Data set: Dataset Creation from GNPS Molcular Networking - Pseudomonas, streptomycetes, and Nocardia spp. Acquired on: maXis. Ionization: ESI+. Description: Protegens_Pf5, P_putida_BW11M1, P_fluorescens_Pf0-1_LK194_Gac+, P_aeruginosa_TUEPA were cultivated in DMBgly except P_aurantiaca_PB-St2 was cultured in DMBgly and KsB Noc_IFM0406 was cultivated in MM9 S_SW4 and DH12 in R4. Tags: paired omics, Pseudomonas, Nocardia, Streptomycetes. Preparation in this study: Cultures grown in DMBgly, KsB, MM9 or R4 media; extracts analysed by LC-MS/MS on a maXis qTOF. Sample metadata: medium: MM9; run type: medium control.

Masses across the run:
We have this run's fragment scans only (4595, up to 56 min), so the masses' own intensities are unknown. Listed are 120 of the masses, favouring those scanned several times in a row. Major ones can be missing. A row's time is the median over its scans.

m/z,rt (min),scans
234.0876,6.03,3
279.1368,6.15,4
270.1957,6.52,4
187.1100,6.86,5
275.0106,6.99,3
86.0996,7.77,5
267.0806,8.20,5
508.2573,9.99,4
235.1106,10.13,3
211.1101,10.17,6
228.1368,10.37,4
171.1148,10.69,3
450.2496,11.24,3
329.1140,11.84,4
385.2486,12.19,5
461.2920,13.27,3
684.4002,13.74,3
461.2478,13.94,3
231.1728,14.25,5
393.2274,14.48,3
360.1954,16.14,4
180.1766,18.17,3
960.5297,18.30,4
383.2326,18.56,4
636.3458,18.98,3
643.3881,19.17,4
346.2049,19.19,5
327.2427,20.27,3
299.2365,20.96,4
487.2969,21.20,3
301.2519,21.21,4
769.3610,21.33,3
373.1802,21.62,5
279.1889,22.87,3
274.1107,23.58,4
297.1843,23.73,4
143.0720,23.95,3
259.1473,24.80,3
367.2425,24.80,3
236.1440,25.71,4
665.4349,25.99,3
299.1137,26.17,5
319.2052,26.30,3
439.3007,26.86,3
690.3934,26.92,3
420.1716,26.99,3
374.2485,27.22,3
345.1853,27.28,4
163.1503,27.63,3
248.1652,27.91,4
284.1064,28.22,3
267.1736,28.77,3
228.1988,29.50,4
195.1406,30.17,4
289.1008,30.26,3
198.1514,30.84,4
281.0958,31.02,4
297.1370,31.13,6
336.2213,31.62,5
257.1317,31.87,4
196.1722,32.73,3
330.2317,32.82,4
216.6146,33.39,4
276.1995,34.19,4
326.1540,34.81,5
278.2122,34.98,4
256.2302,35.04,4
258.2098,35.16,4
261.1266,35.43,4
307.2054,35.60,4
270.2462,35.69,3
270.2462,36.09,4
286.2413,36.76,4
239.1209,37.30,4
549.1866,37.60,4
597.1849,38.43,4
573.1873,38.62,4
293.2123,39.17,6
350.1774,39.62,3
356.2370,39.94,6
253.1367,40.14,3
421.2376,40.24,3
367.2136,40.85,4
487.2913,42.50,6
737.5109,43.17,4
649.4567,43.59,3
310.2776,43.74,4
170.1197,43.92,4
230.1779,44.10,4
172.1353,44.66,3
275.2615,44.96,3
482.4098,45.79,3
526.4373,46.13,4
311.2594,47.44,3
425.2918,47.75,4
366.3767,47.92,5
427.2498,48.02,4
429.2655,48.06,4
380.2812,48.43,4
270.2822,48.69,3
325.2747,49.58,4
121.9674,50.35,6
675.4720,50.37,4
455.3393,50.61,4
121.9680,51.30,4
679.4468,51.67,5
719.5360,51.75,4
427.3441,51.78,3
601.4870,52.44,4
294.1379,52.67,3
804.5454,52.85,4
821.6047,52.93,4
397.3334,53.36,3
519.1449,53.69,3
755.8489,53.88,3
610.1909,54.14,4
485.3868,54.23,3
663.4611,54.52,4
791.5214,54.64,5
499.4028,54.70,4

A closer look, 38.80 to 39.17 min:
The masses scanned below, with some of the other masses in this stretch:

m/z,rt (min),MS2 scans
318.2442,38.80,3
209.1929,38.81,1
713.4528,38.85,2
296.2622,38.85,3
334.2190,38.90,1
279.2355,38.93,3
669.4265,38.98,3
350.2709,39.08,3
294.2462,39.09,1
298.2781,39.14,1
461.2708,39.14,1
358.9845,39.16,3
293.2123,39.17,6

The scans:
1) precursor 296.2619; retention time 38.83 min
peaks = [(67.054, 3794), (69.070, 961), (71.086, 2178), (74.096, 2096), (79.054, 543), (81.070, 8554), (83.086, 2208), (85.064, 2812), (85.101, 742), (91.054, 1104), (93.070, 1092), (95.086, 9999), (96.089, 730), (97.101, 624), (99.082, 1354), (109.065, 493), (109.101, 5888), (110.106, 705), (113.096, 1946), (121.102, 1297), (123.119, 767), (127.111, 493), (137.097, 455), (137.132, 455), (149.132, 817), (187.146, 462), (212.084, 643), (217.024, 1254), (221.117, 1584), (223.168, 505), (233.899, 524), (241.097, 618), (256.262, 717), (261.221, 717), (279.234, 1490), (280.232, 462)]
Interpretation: Best ion formula, uncertain: C18H34NO2+.
Peak formulas, by exact mass:
  261.221 C18H29O+ (loss of H2O + NH3)
  149.132 C11H17+
  137.132 C10H17+
  127.111 C8H15O+
  121.102 C9H13+
  113.096 C7H13O+
  109.101 C8H13+
  109.065 C7H9O+
  99.082 C6H11O+
  97.101 C7H13+
  95.086 C7H11+
  93.070 C7H9+
  91.054 C7H7+
  85.101 C6H13+
  85.064 C5H9O+
  83.086 C6H11+
  81.070 C6H9+
  79.054 C6H7+
  71.086 C5H11+
  69.070 C5H9+
  67.054 C5H7+

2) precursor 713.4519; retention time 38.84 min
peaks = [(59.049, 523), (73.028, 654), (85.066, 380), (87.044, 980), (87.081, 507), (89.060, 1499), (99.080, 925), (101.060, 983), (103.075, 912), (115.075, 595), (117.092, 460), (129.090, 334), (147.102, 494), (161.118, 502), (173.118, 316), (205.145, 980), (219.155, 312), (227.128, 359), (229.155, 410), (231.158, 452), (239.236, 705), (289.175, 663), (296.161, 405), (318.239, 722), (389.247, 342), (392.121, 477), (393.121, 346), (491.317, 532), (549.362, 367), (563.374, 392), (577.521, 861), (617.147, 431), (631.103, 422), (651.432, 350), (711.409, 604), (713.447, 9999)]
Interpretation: Small ions: 173.118 C9H17O3+, 147.102 C7H15O3+, 117.092 C6H13O2+, 115.075 C6H11O2+, 101.060 C5H9O2+, 99.080 C6H11O+, 89.060 C4H9O2+, 87.081 C5H11O+, 87.044 C4H7O2+, 73.028 C3H5O2+, 59.049 C3H7O+. Often a marker: 89.060 (polyethylene glycol unit); isomers are possible.

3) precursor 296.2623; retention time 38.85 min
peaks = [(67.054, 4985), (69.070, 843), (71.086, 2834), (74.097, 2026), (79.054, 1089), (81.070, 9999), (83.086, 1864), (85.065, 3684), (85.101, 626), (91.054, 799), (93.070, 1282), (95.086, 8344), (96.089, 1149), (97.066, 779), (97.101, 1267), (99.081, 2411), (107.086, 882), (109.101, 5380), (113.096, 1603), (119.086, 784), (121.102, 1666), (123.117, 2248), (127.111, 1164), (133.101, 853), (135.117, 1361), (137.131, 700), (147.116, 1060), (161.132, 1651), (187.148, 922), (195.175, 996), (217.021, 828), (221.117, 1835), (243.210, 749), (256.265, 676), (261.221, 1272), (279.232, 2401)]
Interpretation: Best ion formula, uncertain: C18H34NO2+.
Peak formulas, by exact mass:
  279.232 C18H31O2+ (loss of NH3)
  261.221 C18H29O+ (loss of H2O + NH3)
  243.210 C18H27+ (loss of 2 H2O + NH3)
  195.175 C13H23O+
  161.132 C12H17+
  147.116 C11H15+
  135.117 C10H15+
  133.101 C10H13+
  127.111 C8H15O+
  123.117 C9H15+
  121.102 C9H13+
  119.086 C9H11+
  113.096 C7H13O+
  109.101 C8H13+
  107.086 C8H11+
  99.081 C6H11O+
  97.101 C7H13+
  97.066 C6H9O+
  95.086 C7H11+
  93.070 C7H9+
  91.054 C7H7+
  85.101 C6H13+
  85.065 C5H9O+
  83.086 C6H11+
  81.070 C6H9+
  79.054 C6H7+
  71.086 C5H11+
  69.070 C5H9+
  67.054 C5H7+

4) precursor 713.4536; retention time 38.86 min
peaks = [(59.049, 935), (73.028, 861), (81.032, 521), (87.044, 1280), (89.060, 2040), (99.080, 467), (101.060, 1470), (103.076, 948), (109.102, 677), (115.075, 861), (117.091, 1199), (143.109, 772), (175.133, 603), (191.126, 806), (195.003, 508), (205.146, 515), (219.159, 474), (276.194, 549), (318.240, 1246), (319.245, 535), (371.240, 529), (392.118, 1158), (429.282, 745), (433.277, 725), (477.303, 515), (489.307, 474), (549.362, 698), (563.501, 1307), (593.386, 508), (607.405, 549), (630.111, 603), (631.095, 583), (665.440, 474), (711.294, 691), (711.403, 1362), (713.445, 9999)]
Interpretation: Small ions: 117.091 C6H13O2+, 109.102 C8H13+, 103.076 C5H11O2+, 101.060 C5H9O2+, 99.080 C6H11O+, 89.060 C4H9O2+, 87.044 C4H7O2+, 73.028 C3H5O2+, 59.049 C3H7O+. Often a marker: 89.060 (polyethylene glycol unit); isomers are possible.

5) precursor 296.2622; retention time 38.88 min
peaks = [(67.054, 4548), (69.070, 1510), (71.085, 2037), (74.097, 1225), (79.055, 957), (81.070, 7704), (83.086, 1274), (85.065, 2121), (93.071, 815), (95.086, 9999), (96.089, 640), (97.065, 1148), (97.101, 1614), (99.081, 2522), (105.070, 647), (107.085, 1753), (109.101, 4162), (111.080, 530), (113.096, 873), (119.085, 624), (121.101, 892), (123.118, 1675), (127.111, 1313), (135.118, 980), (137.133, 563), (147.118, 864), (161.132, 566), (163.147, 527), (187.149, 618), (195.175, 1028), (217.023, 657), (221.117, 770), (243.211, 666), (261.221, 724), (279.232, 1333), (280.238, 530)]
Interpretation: Best ion formula, uncertain: C18H34NO2+.
Peak formulas, by exact mass:
  279.232 C18H31O2+ (loss of NH3)
  261.221 C18H29O+ (loss of H2O + NH3)
  243.211 C18H27+ (loss of 2 H2O + NH3)
  195.175 C13H23O+
  163.147 C12H19+
  161.132 C12H17+
  137.133 C10H17+
  135.118 C10H15+
  127.111 C8H15O+
  123.118 C9H15+
  121.101 C9H13+
  119.085 C9H11+
  113.096 C7H13O+
  111.080 C7H11O+
  109.101 C8H13+
  107.085 C8H11+
  105.070 C8H9+
  99.081 C6H11O+
  97.101 C7H13+
  97.065 C6H9O+
  95.086 C7H11+
  93.071 C7H9+
  85.065 C5H9O+
  83.086 C6H11+
  81.070 C6H9+
  79.055 C6H7+
  71.085 C5H11+
  69.070 C5H9+
  67.054 C5H7+

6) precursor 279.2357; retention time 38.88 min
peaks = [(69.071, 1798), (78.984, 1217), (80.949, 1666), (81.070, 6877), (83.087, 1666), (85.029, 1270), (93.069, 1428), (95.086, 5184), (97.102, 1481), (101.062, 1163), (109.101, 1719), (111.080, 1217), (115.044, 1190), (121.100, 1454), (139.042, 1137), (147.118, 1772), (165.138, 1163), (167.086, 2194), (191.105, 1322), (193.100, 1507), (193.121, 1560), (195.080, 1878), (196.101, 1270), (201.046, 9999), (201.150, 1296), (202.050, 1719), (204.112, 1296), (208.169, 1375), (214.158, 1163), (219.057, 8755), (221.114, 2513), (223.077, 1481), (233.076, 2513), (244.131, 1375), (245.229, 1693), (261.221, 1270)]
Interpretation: Best ion formula, uncertain: C18H31O2+. This scan alone may not settle the call. Much of the strong signal is not assigned to this ion.

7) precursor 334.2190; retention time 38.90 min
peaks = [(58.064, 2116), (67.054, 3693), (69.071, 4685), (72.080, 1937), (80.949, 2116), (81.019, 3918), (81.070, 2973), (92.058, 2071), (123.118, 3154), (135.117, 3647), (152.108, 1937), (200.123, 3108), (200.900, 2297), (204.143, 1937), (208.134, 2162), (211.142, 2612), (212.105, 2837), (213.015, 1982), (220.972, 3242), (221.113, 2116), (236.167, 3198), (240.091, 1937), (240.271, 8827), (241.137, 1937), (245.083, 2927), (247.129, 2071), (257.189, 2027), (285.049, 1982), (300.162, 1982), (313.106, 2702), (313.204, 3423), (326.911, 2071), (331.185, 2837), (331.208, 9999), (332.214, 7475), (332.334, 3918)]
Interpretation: Small ions: 152.108 C9H14NO+, 135.117 C10H15+, 81.070 C6H9+, 67.054 C5H7+.

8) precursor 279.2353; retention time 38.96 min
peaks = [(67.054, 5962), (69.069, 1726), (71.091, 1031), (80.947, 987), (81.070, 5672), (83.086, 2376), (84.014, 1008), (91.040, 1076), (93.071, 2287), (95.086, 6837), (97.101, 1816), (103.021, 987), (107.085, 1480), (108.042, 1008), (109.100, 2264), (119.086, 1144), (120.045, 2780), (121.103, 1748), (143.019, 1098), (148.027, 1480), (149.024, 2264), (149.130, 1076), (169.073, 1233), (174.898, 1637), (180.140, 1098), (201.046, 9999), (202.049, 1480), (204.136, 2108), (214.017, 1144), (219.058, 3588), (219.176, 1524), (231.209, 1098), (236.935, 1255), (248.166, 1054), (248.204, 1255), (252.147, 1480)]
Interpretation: Ion formula C18H31O2+; adduct and structure open.

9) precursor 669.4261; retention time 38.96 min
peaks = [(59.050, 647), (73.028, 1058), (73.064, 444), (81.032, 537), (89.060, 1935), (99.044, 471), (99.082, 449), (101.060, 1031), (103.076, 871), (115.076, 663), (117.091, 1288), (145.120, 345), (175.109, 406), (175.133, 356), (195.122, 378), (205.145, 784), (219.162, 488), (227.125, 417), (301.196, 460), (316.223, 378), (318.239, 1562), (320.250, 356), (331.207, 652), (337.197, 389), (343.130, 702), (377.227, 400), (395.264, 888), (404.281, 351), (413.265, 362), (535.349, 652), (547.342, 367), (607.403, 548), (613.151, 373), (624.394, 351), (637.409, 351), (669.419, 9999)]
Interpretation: Small ions: 117.091 C6H13O2+, 115.076 C6H11O2+, 103.076 C5H11O2+, 101.060 C5H9O2+, 89.060 C4H9O2+, 73.028 C3H5O2+. Often a marker: 89.060 (polyethylene glycol unit); isomers are possible.

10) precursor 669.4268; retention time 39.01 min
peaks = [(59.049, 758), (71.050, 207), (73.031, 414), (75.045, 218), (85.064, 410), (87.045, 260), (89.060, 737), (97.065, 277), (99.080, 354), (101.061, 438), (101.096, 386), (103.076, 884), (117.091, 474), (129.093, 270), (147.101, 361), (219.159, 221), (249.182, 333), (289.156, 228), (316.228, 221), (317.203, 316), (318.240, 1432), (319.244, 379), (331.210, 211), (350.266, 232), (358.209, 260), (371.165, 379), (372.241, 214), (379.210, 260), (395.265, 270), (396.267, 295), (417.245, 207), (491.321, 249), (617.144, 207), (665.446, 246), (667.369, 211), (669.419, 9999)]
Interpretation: Small ions: 147.101 C7H15O3+, 117.091 C6H13O2+, 103.076 C5H11O2+, 101.096 C6H13O+, 99.080 C6H11O+, 97.065 C6H9O+, 89.060 C4H9O2+, 75.045 C3H7O2+, 59.049 C3H7O+. Often a marker: 89.060 (polyethylene glycol unit); isomers are possible.

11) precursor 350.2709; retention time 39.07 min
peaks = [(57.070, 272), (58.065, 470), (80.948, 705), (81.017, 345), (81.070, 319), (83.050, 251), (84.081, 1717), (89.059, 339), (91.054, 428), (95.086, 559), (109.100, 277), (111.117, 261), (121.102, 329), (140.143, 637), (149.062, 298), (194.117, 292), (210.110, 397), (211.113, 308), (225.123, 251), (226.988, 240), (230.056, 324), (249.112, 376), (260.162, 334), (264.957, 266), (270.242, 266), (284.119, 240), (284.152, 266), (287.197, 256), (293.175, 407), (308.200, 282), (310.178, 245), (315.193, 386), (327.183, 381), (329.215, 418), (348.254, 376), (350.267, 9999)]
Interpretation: Small ions: 140.143 C9H18N+, 111.117 C8H15+, 95.086 C7H11+, 91.054 C7H7+, 89.059 C4H9O2+, 84.081 C5H10N+, 81.070 C6H9+, 58.065 C3H8N+, 57.070 C4H9+. Often a marker: 91.054 (benzyl or tropylium), 89.059 (polyethylene glycol unit), 84.081 (lysine or pipecolate immonium); isomers are possible.

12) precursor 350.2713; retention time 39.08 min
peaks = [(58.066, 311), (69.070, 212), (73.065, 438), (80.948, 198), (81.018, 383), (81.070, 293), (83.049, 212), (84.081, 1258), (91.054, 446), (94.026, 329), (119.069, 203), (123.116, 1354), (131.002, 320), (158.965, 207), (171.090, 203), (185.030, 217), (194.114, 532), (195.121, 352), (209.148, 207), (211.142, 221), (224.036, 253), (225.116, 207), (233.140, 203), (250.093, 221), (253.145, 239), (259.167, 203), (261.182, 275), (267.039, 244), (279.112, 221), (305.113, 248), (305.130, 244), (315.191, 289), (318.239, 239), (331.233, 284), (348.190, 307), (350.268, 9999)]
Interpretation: Small ions: 123.116 C9H15+, 91.054 C7H7+, 84.081 C5H10N+, 83.049 C5H7O+, 81.070 C6H9+, 73.065 C4H9O+, 69.070 C5H9+, 58.066 C3H8N+. Often a marker: 91.054 (benzyl or tropylium), 84.081 (lysine or pipecolate immonium); isomers are possible.

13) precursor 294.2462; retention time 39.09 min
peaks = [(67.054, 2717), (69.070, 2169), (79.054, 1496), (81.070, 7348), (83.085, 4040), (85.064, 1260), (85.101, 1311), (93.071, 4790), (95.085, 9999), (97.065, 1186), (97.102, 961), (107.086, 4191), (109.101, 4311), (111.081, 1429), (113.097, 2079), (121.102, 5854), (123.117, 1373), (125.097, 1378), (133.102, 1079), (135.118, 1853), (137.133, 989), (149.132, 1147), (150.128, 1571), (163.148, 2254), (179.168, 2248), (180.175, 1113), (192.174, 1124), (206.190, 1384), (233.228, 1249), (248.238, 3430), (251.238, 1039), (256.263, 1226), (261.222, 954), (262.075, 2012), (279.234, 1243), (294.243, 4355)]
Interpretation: Ion formula C18H32NO2+; adduct and structure open.
Peak formulas, by exact mass:
  294.243 C18H32NO2+ (precursor)
  251.238 C17H31O+ (loss of HNCO)
  248.238 C17H30N+ (loss of CH2O2)
  233.228 C17H29+ (loss of CH3NO2)
  206.190 C14H24N+ (loss of C4H8O2)
  180.175 C12H22N+
  163.148 C12H19+
  150.128 C10H16N+
  149.132 C11H17+
  137.133 C10H17+
  135.118 C10H15+
  125.097 C8H13O+
  123.117 C9H15+
  121.102 C9H13+
  113.097 C7H13O+
  111.081 C7H11O+
  109.101 C8H13+
  107.086 C8H11+
  97.102 C7H13+
  97.065 C6H9O+
  95.085 C7H11+
  93.071 C7H9+
  85.101 C6H13+
  85.064 C5H9O+
  83.085 C6H11+
  81.070 C6H9+
  79.054 C6H7+
  69.070 C5H9+
  67.054 C5H7+

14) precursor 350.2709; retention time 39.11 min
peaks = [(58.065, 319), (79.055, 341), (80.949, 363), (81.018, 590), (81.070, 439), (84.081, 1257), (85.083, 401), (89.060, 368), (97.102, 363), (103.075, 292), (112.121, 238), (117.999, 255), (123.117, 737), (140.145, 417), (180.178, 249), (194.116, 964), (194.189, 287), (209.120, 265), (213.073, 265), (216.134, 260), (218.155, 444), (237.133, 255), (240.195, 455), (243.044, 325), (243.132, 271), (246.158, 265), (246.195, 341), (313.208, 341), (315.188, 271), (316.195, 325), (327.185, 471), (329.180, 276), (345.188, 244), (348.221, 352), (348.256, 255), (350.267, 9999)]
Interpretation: Small ions: 123.117 C9H15+, 103.075 C5H11O2+, 89.060 C4H9O2+, 84.081 C5H10N+, 81.070 C6H9+, 79.055 C6H7+, 58.065 C3H8N+. Often a marker: 89.060 (polyethylene glycol unit), 84.081 (lysine or pipecolate immonium); isomers are possible.

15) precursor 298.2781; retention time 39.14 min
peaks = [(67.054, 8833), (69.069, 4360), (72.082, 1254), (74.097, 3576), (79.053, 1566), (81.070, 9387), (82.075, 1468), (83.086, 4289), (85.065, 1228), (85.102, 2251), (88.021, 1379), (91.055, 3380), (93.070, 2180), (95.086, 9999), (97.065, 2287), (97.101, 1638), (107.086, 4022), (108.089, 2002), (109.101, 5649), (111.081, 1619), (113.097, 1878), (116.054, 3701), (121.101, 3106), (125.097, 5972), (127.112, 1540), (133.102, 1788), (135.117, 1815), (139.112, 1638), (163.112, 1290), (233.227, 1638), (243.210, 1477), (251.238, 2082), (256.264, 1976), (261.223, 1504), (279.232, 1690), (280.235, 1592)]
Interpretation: Best ion formula, uncertain: C18H36NO2+.
Peak formulas, by exact mass:
  256.264 C16H34NO+ (loss of C2H2O)
  251.238 C17H31O+ (loss of CH5NO)
  233.227 C17H29+
  163.112 C11H15O+
  139.112 C9H15O+
  135.117 C10H15+
  133.102 C10H13+
  127.112 C8H15O+
  125.097 C8H13O+
  121.101 C9H13+
  113.097 C7H13O+
  111.081 C7H11O+
  109.101 C8H13+
  107.086 C8H11+
  97.101 C7H13+
  97.065 C6H9O+
  95.086 C7H11+
  93.070 C7H9+
  91.055 C7H7+
  85.102 C6H13+
  85.065 C5H9O+
  83.086 C6H11+
  81.070 C6H9+
  74.097 C4H12N+
  72.082 C4H10N+
  69.069 C5H9+
  67.054 C5H7+

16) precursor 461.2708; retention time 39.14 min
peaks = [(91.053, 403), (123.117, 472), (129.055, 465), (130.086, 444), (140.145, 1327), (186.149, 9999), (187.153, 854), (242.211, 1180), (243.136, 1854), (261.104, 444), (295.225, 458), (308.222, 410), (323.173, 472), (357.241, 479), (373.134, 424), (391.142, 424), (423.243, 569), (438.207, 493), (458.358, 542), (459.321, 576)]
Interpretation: No confident match or formula.

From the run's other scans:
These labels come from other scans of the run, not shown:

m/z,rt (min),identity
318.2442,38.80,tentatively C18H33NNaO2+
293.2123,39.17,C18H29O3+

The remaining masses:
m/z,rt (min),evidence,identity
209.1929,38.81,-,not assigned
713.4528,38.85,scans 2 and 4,not assigned
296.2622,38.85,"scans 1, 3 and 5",tentatively C18H34NO2+
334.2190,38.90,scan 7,not assigned
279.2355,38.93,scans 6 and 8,tentatively C18H31O2+ (the spectrum may be mixed)
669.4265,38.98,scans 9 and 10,not assigned
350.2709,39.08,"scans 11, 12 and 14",not assigned
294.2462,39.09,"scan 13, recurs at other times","C18H32NO2+ (perhaps background, or a peak's tail)"
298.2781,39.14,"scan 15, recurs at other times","tentatively C18H36NO2+ (perhaps background, or a peak's tail)"
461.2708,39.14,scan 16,not assigned
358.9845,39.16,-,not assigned